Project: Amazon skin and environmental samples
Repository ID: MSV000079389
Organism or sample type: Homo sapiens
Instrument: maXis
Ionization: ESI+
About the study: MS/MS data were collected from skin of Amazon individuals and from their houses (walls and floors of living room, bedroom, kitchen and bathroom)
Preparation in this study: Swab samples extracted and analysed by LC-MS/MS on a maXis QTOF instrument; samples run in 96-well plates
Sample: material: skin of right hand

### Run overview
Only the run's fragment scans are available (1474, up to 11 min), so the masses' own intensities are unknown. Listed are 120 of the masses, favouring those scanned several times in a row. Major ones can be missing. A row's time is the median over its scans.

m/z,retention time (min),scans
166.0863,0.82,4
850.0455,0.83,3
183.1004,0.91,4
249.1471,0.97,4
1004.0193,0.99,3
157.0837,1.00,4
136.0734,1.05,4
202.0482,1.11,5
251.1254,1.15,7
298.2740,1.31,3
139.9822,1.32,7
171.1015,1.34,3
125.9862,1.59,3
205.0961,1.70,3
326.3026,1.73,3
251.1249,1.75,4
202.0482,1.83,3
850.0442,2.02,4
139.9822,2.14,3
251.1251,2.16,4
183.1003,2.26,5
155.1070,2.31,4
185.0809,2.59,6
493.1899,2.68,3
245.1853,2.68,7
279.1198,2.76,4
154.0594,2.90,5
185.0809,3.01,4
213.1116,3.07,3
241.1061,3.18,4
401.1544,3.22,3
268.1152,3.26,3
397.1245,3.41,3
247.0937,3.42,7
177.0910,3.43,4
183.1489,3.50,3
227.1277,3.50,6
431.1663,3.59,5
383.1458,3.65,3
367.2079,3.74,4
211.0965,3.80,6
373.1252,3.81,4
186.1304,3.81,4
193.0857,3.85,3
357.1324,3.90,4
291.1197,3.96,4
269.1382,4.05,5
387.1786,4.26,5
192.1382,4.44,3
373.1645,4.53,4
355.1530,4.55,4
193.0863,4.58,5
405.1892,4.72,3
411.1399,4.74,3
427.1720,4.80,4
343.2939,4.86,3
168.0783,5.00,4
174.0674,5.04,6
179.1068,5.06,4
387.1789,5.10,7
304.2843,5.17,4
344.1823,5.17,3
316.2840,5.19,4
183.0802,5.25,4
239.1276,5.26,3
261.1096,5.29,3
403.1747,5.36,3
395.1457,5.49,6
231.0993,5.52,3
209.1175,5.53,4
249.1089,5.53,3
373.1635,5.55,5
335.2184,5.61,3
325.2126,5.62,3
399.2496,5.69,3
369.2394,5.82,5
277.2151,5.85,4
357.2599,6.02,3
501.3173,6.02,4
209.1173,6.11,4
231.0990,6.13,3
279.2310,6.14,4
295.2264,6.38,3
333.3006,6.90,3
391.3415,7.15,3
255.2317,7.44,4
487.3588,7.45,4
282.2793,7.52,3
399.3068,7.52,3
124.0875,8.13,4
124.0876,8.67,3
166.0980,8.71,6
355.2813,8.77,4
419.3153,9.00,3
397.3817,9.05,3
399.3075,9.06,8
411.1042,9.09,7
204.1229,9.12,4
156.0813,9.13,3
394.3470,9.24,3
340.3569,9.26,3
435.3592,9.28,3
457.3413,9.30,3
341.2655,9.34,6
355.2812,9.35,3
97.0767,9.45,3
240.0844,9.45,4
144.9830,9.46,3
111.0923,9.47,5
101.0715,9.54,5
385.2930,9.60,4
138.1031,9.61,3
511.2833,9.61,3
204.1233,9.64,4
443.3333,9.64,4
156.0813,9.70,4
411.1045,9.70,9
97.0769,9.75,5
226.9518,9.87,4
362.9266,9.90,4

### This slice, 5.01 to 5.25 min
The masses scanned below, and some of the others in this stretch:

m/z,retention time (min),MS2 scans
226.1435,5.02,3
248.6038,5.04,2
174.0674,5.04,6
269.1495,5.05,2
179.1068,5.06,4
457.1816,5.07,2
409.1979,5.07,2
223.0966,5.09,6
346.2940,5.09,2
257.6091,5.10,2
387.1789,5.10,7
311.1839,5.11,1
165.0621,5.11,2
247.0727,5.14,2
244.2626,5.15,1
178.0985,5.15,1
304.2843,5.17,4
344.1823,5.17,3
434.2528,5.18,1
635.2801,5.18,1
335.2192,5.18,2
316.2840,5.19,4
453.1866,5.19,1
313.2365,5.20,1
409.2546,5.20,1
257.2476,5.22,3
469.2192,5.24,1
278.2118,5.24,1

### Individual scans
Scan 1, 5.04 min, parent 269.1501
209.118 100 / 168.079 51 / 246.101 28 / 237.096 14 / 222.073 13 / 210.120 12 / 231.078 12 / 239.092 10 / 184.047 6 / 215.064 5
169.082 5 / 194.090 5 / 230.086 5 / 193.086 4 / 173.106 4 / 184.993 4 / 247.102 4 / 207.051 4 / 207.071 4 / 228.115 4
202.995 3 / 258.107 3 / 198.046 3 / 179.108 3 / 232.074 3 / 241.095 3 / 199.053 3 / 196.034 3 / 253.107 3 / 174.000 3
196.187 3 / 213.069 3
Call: Ranked ion formulas (unconfirmed): C13H21N2O4+, score 0.12.

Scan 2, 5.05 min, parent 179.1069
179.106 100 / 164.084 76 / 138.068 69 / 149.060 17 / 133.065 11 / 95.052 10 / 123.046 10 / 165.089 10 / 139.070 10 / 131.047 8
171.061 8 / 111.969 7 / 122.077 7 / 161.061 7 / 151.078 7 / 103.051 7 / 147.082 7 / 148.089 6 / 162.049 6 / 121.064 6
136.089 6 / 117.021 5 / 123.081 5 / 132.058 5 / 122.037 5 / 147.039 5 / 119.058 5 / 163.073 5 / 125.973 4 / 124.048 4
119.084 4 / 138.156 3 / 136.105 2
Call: C11H15O2+; most likely C11H14O2 as [M+H]+. No structure assigned. This scan alone may not settle the call. Estimated probability 0.84.
Possible structures for C11H14O2 [M+H]+ (probability): Methyl eugenol, C=CCc1ccc(OC)c(OC)c1 0.21; 2-cyclopropyl-1,3-dimethoxybenzene, COc1cccc(OC)c1C1CC1 0.07; 3-(3,5-dimethoxyphenyl)-1-propene, C=CCc1cc(OC)cc(OC)c1 0.06; 3-methyleugenol, C=CCc1ccc(O)c(OC)c1C 0.04; not listed 0.62
Peaks: 179.106: C11H15O2+ precursor; 164.084: C10H12O2+•; 149.060: C9H9O2+ loss of C2H6; 138.068: C8H10O2+•; 133.065: C9H9O+ loss of C2H6O; 123.081: C8H11O+ loss of C3H4O; 121.064: C8H9O+ loss of C3H6O

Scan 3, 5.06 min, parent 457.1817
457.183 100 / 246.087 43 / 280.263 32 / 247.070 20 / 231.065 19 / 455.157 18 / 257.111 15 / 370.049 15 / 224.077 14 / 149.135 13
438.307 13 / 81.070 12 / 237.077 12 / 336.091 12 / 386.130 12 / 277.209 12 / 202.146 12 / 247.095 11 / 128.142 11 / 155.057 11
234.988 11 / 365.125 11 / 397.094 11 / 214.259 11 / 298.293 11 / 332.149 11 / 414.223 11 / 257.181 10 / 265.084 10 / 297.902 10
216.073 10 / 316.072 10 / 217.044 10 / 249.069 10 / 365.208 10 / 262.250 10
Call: Small ions: 128.142 C8H18N+, 81.070 C6H9+.

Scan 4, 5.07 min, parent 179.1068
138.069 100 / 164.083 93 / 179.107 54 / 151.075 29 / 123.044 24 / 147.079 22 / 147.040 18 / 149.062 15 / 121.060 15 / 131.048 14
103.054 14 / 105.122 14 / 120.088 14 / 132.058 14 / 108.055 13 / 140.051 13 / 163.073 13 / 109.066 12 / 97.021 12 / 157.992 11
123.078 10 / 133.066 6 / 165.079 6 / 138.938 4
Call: Composition C11H15O2+; not identified further. This scan alone may not settle the call.

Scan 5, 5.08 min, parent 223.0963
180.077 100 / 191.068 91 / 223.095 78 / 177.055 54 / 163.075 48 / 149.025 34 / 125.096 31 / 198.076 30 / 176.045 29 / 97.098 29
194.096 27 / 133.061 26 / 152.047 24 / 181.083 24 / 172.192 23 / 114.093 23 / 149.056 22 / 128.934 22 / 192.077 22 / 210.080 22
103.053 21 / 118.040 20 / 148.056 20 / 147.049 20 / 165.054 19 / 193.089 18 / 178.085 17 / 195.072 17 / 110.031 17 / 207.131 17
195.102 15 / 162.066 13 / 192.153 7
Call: C12H15O4+; most likely C12H14O4 as [M+H]+. No structure assigned.

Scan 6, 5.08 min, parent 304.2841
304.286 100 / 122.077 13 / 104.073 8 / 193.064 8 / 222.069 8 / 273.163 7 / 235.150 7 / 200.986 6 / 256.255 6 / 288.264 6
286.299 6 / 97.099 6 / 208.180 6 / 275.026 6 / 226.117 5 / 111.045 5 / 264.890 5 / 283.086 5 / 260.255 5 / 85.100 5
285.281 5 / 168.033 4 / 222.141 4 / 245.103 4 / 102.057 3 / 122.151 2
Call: Ion formula probably C17H38NO3+. This scan alone may not settle the call.

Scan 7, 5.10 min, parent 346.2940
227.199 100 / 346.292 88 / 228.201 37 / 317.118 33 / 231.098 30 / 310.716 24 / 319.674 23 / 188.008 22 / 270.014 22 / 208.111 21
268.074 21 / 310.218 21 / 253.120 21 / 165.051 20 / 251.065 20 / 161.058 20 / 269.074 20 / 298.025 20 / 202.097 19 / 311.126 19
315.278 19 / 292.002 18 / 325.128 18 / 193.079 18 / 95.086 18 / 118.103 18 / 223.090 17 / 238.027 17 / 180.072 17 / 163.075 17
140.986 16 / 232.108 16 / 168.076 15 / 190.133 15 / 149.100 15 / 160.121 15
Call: Small ions: 95.086 C7H11+.

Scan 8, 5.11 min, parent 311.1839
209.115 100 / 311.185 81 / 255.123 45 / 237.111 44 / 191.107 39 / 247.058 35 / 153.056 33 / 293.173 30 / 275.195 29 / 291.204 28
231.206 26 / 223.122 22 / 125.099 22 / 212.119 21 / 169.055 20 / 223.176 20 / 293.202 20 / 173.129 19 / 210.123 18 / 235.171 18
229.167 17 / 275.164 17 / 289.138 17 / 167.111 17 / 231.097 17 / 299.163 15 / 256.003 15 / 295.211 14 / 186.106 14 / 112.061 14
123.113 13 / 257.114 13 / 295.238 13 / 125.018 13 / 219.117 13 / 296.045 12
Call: Ion formula probably C17H27O5+. May be an in-source fragment.

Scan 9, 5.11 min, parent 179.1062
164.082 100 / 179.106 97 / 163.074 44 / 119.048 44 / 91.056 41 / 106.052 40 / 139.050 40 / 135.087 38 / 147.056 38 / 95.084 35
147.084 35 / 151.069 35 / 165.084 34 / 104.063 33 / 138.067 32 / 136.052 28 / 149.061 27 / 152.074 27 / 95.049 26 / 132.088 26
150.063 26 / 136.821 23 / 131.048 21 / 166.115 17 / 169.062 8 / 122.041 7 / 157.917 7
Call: Ion formula probably C11H15O2+. This scan alone may not settle the call.

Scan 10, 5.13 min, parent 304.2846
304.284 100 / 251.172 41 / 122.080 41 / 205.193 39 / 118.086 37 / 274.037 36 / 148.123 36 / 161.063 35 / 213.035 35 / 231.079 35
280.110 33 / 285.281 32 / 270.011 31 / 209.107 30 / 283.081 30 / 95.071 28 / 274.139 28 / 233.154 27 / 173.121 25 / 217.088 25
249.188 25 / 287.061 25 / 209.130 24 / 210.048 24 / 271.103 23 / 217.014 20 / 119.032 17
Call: Ion formula probably C17H38NO3+. This scan alone may not settle the call. Much of the strong signal is not assigned to this ion.

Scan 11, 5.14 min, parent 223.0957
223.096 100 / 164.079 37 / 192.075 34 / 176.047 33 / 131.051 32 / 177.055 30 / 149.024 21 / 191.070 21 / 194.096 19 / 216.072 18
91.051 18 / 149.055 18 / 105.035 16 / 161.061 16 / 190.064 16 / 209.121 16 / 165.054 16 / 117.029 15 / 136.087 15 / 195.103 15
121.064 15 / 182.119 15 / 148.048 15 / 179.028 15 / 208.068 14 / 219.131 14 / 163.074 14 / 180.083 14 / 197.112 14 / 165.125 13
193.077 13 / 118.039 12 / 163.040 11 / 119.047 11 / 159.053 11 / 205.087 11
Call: Composition C12H15O4+; not identified further. This scan alone may not settle the call. Much of the strong signal is not assigned to this ion.

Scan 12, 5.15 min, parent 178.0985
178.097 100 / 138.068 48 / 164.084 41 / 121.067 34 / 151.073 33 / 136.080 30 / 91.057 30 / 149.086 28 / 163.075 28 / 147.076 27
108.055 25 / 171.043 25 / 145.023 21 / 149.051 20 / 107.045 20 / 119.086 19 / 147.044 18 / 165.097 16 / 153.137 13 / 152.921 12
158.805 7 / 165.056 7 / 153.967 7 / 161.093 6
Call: Small ions: 119.086 C9H11+, 108.055 C5H6N3+.

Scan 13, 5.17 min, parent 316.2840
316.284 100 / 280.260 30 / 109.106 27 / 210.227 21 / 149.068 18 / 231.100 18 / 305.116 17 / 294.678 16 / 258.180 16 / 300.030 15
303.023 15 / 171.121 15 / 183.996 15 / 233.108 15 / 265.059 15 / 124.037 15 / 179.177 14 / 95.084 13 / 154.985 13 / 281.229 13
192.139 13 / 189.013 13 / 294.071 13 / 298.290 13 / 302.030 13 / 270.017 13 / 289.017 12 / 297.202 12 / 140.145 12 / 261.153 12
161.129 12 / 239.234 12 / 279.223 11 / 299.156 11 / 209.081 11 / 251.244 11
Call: Ion formula probably C18H38NO3+. This scan alone may not settle the call. Much of the strong signal is not assigned to this ion.

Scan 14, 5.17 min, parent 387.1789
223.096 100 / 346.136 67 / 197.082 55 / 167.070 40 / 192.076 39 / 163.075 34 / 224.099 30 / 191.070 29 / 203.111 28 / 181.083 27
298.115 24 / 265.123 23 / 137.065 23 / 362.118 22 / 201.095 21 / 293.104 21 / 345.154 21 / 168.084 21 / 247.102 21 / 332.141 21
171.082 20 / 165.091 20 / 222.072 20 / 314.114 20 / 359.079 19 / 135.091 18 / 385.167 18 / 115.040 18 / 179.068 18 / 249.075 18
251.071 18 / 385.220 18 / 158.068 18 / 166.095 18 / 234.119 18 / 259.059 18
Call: Ion formula probably C20H28NaO6+. Estimated probability 0.54.
Peaks: 346.136: C17H23NaO6+•; 314.114: C16H19NaO5+•; 293.104: C15H17O6+ loss of C5H11Na; 265.123: C18H17O2+; 259.059: C12H12NaO5+ loss of C8H16O; 223.096: C12H15O4+ loss of C8H13NaO2; 197.082: C10H13O4+ loss of C10H15NaO2; 191.070: C11H11O3+ loss of C9H17NaO3; 181.083: C8H14NaO3+; 179.068: C8H12NaO3+; 167.070: C9H11O3+; 165.091: C10H13O2+; 163.075: C10H11O2+; 115.040: C5H7O3+

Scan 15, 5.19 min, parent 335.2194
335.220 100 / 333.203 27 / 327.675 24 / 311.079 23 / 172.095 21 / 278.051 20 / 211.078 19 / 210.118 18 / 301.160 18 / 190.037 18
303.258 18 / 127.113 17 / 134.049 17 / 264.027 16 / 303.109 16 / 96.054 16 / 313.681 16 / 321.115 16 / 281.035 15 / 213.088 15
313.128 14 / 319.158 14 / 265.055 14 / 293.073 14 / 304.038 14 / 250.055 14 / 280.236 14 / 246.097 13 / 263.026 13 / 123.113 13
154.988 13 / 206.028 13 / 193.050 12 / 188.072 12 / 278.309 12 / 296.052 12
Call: Ion formula probably C18H32NaO4+. This scan alone may not settle the call. Much of the strong signal is not assigned to this ion.

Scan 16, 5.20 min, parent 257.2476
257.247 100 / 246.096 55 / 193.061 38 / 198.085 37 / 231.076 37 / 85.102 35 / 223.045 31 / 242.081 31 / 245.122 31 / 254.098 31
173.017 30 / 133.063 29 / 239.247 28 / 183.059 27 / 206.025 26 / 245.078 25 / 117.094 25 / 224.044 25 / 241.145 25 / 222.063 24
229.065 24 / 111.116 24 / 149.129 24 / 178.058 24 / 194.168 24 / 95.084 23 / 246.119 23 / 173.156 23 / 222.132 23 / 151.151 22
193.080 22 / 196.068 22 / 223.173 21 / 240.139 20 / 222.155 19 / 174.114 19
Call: Ion formula probably C16H33O2+. Much of the strong signal is not assigned to this ion.

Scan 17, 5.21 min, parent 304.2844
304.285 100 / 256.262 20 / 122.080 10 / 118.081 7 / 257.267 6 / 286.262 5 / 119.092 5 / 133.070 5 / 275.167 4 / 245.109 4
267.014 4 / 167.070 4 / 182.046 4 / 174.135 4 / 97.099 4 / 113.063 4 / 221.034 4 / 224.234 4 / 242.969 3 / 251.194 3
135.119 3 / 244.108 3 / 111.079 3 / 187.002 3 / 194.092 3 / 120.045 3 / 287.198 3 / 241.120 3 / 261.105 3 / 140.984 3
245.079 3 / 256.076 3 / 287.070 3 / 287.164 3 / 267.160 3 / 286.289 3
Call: Ion formula probably C17H38NO3+. This scan alone may not settle the call.

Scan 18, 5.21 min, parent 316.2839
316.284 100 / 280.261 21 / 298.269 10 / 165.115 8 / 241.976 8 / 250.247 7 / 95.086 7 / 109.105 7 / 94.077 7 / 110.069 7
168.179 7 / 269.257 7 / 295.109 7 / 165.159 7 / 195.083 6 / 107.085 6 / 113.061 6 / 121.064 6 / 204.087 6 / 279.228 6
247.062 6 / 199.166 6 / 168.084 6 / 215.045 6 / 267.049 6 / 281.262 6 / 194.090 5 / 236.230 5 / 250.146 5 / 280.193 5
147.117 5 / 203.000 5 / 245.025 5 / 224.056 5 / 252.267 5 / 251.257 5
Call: Ion formula probably C18H38NO3+. This scan alone may not settle the call.

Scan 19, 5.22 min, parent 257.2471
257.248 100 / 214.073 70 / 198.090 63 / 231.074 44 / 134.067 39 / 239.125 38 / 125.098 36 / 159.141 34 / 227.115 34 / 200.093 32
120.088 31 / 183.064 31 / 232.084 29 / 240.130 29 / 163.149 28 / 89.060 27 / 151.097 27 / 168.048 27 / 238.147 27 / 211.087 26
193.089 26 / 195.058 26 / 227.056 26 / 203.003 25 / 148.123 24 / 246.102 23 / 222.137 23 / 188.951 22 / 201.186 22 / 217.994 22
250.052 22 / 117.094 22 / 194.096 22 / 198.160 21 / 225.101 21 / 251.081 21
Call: Ion formula probably C16H33O2+. This scan alone may not settle the call. Much of the strong signal is not assigned to this ion.

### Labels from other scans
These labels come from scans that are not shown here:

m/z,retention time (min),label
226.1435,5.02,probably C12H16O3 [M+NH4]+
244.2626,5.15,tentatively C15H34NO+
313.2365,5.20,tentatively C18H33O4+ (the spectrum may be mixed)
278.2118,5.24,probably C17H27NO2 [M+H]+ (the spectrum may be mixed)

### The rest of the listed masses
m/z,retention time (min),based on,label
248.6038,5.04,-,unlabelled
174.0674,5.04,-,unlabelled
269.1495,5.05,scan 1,unlabelled
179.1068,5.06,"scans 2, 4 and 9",probably C11H14O2 [M+H]+
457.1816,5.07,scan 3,unlabelled
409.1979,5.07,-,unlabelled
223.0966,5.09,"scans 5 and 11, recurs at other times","probably C12H14O4 [M+H]+ (perhaps background, or a peak's tail)"
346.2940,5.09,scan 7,unlabelled
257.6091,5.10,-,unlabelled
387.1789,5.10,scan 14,tentatively C20H28NaO6+
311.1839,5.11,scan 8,tentatively C17H27O5+
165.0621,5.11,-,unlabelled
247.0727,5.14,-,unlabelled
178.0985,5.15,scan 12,unlabelled
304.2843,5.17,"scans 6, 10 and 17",tentatively C17H38NO3+
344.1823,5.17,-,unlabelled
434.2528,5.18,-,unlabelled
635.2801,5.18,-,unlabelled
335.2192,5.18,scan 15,tentatively C18H32NaO4+ (the spectrum may be mixed)
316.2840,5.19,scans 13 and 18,tentatively C18H38NO3+ (the spectrum may be mixed)
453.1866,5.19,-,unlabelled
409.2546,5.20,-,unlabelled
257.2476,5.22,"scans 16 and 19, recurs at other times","tentatively C16H33O2+ (the spectrum may be mixed) (perhaps background, or a peak's tail)"
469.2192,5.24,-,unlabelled